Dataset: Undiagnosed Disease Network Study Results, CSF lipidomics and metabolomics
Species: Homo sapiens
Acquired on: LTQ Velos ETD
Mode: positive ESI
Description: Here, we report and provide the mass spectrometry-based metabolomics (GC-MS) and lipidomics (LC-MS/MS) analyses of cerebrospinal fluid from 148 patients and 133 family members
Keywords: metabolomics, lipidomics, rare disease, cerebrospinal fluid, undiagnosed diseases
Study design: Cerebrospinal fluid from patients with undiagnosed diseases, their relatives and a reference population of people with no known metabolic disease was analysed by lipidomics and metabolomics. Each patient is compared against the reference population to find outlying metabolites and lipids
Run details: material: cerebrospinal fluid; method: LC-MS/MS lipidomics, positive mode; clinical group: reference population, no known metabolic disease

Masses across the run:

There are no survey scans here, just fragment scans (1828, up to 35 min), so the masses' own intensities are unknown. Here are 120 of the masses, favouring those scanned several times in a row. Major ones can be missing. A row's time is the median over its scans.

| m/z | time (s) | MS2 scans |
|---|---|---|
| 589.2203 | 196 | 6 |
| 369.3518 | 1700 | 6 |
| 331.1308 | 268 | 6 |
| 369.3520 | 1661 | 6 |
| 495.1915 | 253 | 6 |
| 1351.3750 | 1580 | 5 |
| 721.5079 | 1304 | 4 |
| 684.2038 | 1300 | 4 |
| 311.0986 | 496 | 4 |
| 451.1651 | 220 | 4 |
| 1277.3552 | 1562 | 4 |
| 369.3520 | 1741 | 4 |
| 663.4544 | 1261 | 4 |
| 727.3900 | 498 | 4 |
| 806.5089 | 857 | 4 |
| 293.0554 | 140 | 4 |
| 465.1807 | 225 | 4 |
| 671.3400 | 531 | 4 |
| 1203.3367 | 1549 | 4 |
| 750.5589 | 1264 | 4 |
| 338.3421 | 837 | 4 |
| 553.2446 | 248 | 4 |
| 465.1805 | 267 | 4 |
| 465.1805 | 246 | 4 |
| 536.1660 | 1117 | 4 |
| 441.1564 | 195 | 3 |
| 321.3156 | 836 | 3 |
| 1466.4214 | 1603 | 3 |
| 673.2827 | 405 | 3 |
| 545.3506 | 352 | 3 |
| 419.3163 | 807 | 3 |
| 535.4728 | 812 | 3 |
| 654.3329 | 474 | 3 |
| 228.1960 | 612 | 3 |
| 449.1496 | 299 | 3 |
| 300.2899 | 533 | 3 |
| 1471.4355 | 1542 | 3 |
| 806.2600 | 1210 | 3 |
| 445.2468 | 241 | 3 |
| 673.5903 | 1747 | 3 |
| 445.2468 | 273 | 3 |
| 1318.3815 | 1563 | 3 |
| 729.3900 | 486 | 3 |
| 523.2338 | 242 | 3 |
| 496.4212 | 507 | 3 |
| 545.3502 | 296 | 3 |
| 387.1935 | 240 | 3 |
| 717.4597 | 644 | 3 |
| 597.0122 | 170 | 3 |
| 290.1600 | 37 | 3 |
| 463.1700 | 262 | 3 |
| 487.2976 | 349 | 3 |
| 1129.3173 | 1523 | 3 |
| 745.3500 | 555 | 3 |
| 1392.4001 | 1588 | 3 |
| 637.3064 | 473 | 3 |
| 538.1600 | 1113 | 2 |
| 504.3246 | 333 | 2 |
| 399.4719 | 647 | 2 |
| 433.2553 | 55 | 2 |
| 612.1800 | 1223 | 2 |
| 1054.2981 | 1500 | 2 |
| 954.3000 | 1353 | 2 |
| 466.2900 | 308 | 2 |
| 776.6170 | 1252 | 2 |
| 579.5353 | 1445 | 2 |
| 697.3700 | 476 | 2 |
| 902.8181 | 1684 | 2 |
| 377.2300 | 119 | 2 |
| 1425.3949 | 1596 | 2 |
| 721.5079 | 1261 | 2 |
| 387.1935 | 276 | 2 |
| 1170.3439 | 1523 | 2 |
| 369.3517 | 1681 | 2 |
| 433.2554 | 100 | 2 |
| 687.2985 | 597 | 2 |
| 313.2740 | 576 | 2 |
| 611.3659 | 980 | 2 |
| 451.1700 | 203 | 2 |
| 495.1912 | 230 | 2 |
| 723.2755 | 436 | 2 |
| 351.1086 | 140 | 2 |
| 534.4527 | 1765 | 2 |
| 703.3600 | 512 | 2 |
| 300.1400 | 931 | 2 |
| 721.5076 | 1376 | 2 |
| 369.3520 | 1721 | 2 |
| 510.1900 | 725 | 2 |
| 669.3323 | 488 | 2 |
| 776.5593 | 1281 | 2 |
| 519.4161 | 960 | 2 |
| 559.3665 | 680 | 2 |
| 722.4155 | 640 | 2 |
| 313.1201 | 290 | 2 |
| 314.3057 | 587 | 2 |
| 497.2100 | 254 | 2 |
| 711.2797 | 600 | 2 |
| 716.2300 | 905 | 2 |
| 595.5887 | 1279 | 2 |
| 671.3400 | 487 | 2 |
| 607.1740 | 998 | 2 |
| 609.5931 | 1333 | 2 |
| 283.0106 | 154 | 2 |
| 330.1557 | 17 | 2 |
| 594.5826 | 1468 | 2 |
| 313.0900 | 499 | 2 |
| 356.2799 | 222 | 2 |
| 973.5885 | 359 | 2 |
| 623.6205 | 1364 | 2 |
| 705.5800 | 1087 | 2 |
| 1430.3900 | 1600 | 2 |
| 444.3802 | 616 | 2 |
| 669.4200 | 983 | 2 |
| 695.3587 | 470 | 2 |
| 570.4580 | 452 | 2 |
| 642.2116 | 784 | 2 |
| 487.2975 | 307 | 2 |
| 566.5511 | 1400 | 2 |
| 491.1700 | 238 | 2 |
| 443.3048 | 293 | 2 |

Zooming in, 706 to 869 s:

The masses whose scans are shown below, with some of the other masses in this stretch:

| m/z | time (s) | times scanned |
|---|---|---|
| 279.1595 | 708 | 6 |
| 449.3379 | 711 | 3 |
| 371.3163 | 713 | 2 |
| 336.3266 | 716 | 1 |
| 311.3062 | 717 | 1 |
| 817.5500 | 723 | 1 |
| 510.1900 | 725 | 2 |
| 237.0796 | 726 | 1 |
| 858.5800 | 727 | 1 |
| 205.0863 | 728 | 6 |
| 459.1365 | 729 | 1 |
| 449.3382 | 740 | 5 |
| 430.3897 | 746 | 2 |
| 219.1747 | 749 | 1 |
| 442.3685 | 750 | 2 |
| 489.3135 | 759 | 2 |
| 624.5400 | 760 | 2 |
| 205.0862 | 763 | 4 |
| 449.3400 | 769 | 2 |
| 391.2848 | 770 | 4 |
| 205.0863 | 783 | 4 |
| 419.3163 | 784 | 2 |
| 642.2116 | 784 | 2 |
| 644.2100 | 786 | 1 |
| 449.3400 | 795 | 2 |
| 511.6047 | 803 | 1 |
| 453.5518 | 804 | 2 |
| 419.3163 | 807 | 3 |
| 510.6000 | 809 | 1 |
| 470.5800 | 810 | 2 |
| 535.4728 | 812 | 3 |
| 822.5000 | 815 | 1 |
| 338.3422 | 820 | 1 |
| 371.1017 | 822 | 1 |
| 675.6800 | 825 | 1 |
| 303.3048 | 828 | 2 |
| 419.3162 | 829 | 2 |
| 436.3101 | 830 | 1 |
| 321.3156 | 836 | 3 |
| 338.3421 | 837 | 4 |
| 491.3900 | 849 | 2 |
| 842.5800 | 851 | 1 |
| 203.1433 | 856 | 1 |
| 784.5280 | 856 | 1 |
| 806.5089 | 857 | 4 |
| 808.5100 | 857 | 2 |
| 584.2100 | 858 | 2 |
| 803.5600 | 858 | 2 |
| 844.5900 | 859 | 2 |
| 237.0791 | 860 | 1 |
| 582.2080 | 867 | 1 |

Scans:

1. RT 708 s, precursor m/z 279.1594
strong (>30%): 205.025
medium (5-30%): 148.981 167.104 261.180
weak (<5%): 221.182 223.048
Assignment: Composition C16H23O4+; not identified further. A better scan would help confirm this. Much of the strong signal is not assigned to this ion.

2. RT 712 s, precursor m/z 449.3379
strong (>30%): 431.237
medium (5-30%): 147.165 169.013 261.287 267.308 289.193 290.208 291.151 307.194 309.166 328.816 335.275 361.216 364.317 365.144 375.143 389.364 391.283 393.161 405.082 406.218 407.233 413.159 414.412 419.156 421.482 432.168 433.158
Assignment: Composition C26H45N2O4+; not identified further. A better scan would help confirm this.

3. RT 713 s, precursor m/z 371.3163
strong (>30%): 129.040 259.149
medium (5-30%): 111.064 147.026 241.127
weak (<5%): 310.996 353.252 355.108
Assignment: Composition C22H43O4+; not identified further. A better scan would help confirm this. Much of the strong signal is not assigned to this ion.

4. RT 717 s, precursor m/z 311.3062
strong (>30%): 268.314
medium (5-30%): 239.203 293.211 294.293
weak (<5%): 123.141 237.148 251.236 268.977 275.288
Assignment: Composition C19H39N2O+; not identified further. A better scan would help confirm this. Much of the strong signal is not assigned to this ion.

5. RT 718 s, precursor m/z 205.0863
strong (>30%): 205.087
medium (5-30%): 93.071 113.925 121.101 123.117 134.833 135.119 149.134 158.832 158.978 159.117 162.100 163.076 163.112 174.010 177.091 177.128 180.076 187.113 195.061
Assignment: Mass differences fit CO to 177.091, C2H2O to 163.076. Composition C12H13O3+; not identified further. A better scan would help confirm this.

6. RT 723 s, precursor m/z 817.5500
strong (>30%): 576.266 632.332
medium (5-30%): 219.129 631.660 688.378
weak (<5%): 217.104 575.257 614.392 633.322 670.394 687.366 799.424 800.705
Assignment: Tentative composition C48H73N4O7+. A better scan would help confirm this.

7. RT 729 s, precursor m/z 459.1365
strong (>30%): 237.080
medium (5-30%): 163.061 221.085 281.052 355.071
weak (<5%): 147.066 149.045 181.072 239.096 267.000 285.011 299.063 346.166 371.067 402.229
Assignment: Candidate ion formulas, none certain: C17H23N4O11+, score 0.18. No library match.

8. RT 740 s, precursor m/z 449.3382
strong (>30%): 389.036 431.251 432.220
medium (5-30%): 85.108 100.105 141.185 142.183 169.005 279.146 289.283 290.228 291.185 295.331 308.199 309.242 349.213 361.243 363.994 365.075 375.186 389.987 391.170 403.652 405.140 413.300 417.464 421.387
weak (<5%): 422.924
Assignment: Tentative composition C26H45N2O4+. A better scan would help confirm this. Much of the strong signal is not assigned to this ion.

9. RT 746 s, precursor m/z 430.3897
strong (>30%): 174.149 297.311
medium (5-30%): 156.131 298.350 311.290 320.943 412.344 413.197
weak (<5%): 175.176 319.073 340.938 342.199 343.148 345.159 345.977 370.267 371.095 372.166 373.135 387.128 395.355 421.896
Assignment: Tentative composition C25H52NO4+.

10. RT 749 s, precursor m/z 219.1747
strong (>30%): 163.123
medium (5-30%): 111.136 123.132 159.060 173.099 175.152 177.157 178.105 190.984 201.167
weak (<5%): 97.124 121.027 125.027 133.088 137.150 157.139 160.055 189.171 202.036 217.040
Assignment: Tentative composition C15H23O+. A better scan would help confirm this.

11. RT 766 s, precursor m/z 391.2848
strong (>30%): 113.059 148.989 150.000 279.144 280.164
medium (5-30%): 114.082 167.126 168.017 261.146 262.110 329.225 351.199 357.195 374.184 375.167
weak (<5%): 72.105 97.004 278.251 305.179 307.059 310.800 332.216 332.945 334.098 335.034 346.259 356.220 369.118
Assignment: Tentative composition C24H39O4+. A better scan would help confirm this. Much of the strong signal is not assigned to this ion.

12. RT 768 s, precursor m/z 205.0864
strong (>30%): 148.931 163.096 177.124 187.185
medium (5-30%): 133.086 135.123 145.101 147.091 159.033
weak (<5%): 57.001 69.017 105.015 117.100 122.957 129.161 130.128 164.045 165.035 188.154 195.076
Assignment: Tentative composition C12H13O3+. A better scan would help confirm this. Much of the strong signal is not assigned to this ion.

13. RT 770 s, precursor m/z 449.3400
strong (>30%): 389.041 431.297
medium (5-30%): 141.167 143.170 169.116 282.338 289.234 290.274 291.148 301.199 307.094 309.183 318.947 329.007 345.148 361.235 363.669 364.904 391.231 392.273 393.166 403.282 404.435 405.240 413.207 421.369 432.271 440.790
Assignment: Tentative composition C26H45N2O4+. A better scan would help confirm this. Much of the strong signal is not assigned to this ion.

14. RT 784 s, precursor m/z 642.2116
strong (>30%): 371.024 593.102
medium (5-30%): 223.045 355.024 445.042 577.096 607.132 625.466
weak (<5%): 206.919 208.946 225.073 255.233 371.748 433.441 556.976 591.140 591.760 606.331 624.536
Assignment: Reads as siloxane background ion. A better scan would help confirm this.

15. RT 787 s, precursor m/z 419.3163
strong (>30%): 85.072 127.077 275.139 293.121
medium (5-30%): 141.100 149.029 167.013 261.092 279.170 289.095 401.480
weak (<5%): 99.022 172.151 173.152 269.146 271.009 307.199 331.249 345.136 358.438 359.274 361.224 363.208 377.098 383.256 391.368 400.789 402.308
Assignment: Tentative composition C26H43O4+. Much of the strong signal is not assigned to this ion.

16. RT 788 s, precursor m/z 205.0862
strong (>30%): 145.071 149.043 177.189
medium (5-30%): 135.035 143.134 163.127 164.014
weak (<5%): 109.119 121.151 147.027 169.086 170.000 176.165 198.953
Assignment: Tentative composition C12H13O3+. A better scan would help confirm this. Much of the strong signal is not assigned to this ion.

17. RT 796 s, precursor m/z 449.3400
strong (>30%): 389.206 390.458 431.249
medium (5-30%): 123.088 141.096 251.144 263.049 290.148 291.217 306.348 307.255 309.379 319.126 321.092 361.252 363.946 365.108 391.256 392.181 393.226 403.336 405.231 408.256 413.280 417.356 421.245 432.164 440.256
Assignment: Mass differences fit CH2O2 to 403.336. Tentative composition C26H45N2O4+. A better scan would help confirm this. Much of the strong signal is not assigned to this ion.

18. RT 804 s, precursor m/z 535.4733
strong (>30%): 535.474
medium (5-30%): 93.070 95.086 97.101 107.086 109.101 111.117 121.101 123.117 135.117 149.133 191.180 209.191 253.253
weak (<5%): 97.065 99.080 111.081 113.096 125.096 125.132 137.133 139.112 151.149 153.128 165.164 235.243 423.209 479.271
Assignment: Fragment formulas: 109.101 C8H13+, 95.086 C7H11+. Tentative composition C34H63O4+.

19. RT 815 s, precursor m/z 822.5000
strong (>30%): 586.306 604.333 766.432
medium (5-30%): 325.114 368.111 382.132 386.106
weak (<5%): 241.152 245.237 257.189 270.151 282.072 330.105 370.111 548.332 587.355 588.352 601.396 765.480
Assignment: Tentative composition C48H69N3NaO7+. A better scan would help confirm this.

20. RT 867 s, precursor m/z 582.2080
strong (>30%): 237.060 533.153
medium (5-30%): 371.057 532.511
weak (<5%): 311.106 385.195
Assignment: Candidate ion formulas, none certain: C23H36NO16+, score 0.17. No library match.

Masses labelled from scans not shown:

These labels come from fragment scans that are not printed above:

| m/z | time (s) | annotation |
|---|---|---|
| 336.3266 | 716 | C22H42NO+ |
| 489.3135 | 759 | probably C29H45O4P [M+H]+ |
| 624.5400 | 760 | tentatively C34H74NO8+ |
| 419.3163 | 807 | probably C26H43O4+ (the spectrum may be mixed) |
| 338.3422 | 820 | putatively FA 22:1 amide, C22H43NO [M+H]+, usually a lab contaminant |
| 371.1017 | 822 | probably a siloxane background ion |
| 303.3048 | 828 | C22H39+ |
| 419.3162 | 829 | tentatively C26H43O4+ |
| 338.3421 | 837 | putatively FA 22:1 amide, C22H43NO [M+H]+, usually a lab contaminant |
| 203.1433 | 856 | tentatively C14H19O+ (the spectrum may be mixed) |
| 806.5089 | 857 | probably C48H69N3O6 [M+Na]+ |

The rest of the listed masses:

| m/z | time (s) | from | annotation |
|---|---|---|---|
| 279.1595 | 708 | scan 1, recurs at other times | probably C16H23O4+ (the spectrum may be mixed) (perhaps background, or a peak's tail) |
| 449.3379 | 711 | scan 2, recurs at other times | probably C26H45N2O4+ (perhaps background, or a peak's tail) |
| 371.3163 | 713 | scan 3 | probably C22H43O4+ (the spectrum may be mixed) |
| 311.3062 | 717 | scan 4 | probably C19H39N2O+ (the spectrum may be mixed) |
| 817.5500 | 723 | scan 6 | tentatively C48H73N4O7+ |
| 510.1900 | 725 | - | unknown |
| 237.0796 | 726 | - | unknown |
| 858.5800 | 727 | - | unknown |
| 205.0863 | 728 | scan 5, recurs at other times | probably C12H13O3+ (perhaps background, or a peak's tail) |
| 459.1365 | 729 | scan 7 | unknown |
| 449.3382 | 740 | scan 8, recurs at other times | tentatively C26H45N2O4+ (the spectrum may be mixed) (perhaps background, or a peak's tail) |
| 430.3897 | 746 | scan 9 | tentatively C25H52NO4+ |
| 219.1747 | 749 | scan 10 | tentatively C15H23O+ |
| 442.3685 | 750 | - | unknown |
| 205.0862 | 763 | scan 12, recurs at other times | tentatively C12H13O3+ (the spectrum may be mixed) (perhaps background, or a peak's tail) |
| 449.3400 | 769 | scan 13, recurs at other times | tentatively C26H45N2O4+ (the spectrum may be mixed) (perhaps background, or a peak's tail) |
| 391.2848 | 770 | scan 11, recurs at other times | tentatively C24H39O4+ (the spectrum may be mixed) (perhaps background, or a peak's tail) |
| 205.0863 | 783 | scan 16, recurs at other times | tentatively C12H13O3+ (the spectrum may be mixed) (perhaps background, or a peak's tail) |
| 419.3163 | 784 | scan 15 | tentatively C26H43O4+ (the spectrum may be mixed) |
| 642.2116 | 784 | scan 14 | probably a siloxane background ion |
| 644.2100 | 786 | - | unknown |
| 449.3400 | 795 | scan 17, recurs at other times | tentatively C26H45N2O4+ (the spectrum may be mixed) (perhaps background, or a peak's tail) |
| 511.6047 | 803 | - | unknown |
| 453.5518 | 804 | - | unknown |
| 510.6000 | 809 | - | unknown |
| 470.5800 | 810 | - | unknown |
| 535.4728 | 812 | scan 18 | tentatively C34H63O4+ |
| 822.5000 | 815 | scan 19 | tentatively C48H69N3NaO7+ |
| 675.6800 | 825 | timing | probably [2M+H]+ of the molecule that gives 338.3422 (putatively FA 22:1 amide), usually a lab contaminant |
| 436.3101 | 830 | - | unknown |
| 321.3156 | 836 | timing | probably [M+H-NH3]+ of the molecule that gives 338.3421 (putatively FA 22:1 amide), usually a lab contaminant |
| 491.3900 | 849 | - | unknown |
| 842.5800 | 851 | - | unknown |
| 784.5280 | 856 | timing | probably [M+H]+ of the molecule that gives 806.5089 (C48H69N3O6) |
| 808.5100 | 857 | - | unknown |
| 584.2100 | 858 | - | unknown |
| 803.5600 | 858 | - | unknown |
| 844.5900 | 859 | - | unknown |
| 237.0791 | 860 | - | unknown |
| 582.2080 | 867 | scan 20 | unknown |

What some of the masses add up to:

- At 820 s, 2 masses probably come from one molecule, putatively FA 22:1 amide (C22H43NO), usually a lab contaminant: 338.3422 [M+H]+ and 675.6800 [2M+H]+.
- At 837 s, 2 masses probably come from one molecule, putatively FA 22:1 amide (C22H43NO), usually a lab contaminant: 338.3421 [M+H]+ and 321.3156 [M+H-NH3]+.
- At 857 s, 2 masses probably come from one molecule, C48H69N3O6: 806.5089 [M+Na]+ and 784.5280 [M+H]+.